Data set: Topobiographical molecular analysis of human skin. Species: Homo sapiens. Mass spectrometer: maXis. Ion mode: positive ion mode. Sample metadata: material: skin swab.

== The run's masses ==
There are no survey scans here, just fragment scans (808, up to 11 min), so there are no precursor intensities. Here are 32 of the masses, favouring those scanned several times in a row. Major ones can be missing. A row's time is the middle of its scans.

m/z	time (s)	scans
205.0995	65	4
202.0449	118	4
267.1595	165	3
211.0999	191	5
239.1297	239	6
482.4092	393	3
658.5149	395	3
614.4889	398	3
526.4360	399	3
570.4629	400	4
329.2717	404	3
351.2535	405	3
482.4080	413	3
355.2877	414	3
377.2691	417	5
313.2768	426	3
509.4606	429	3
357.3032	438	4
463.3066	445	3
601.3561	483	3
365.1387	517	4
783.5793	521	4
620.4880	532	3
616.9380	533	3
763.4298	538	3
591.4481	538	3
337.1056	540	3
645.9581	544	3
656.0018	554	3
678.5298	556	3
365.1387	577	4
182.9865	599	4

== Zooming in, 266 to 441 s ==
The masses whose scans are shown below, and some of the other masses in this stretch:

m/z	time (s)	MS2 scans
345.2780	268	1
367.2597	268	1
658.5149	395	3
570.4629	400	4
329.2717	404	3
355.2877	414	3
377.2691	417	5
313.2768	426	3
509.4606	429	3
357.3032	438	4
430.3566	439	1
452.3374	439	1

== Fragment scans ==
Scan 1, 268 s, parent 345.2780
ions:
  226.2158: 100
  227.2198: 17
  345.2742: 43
[M+H]+ of C18H36N2O4; a weak lead is CCCCCCCCCCCC(=O)NCCN(CCO)CC(=O)O or something close to it.
Peak assignments: 226.2158 C14H28NO+; 345.2742 C18H37N2O4+ precursor

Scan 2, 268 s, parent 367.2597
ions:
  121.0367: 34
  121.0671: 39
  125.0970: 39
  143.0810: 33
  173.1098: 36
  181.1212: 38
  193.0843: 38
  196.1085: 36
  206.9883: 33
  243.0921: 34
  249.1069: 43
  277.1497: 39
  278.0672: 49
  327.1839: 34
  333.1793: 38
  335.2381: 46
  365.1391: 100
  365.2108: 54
Elutes with scan 1, and the two masses fit one molecule, C18H36N2O4, as [M+H]+ there and [M+Na]+ here. The ion is then C18H36N2NaO4+.

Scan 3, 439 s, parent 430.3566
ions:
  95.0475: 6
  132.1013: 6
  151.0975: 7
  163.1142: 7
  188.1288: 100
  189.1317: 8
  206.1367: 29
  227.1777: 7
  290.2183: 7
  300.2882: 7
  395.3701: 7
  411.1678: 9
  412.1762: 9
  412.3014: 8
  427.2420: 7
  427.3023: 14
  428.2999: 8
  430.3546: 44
Ion formula probably C24H48NO5+. This scan alone may not settle the call.
Peak assignments: 95.0475 C6H7O+; 132.1013 C6H14NO2+; 188.1288 C9H18NO3+; 206.1367 C9H20NO4+; 227.1777 C17H23+; 300.2882 C18H38NO2+; 430.3546 C24H48NO5+ precursor

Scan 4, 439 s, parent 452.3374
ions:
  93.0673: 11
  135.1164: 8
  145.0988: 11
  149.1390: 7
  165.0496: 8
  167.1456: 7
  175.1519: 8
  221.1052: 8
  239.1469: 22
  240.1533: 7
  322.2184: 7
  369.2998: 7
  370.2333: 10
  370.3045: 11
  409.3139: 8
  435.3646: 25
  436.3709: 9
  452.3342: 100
Ion formula probably C24H47NNaO5+. This ion alone may not settle the call.

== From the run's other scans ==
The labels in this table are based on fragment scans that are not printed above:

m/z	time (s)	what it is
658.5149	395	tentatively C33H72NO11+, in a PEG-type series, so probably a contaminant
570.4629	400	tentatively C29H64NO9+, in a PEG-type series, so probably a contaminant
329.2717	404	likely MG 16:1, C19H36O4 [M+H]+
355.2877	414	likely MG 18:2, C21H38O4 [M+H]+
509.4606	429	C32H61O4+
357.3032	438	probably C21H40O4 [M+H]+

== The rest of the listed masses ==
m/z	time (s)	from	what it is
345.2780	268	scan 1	tentatively CCCCCCCCCCCC(=O)NCCN(CCO)CC(=O)O or an isomer, C18H36N2O4 [M+H]+, usually a lab contaminant
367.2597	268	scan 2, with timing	probably [M+Na]+ of the molecule that gives 345.2780 (tentatively CCCCCCCCCCCC(=O)NCCN(CCO)CC(=O)O or an isomer), usually a lab contaminant
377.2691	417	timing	probably [M+Na]+ of the molecule that gives 355.2877 (likely MG 18:2)
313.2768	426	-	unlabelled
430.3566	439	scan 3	tentatively C24H48NO5+
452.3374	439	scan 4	tentatively C24H47NNaO5+

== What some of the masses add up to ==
- At 268 s, 2 masses probably come from one molecule, tentatively CCCCCCCCCCCC(=O)NCCN(CCO)CC(=O)O or an isomer (C18H36N2O4), usually a lab contaminant: 345.2780 [M+H]+ and 367.2597 [M+Na]+.
- At 414 s, 2 masses probably come from one molecule, likely MG 18:2 (C21H38O4): 355.2877 [M+H]+ and 377.2691 [M+Na]+.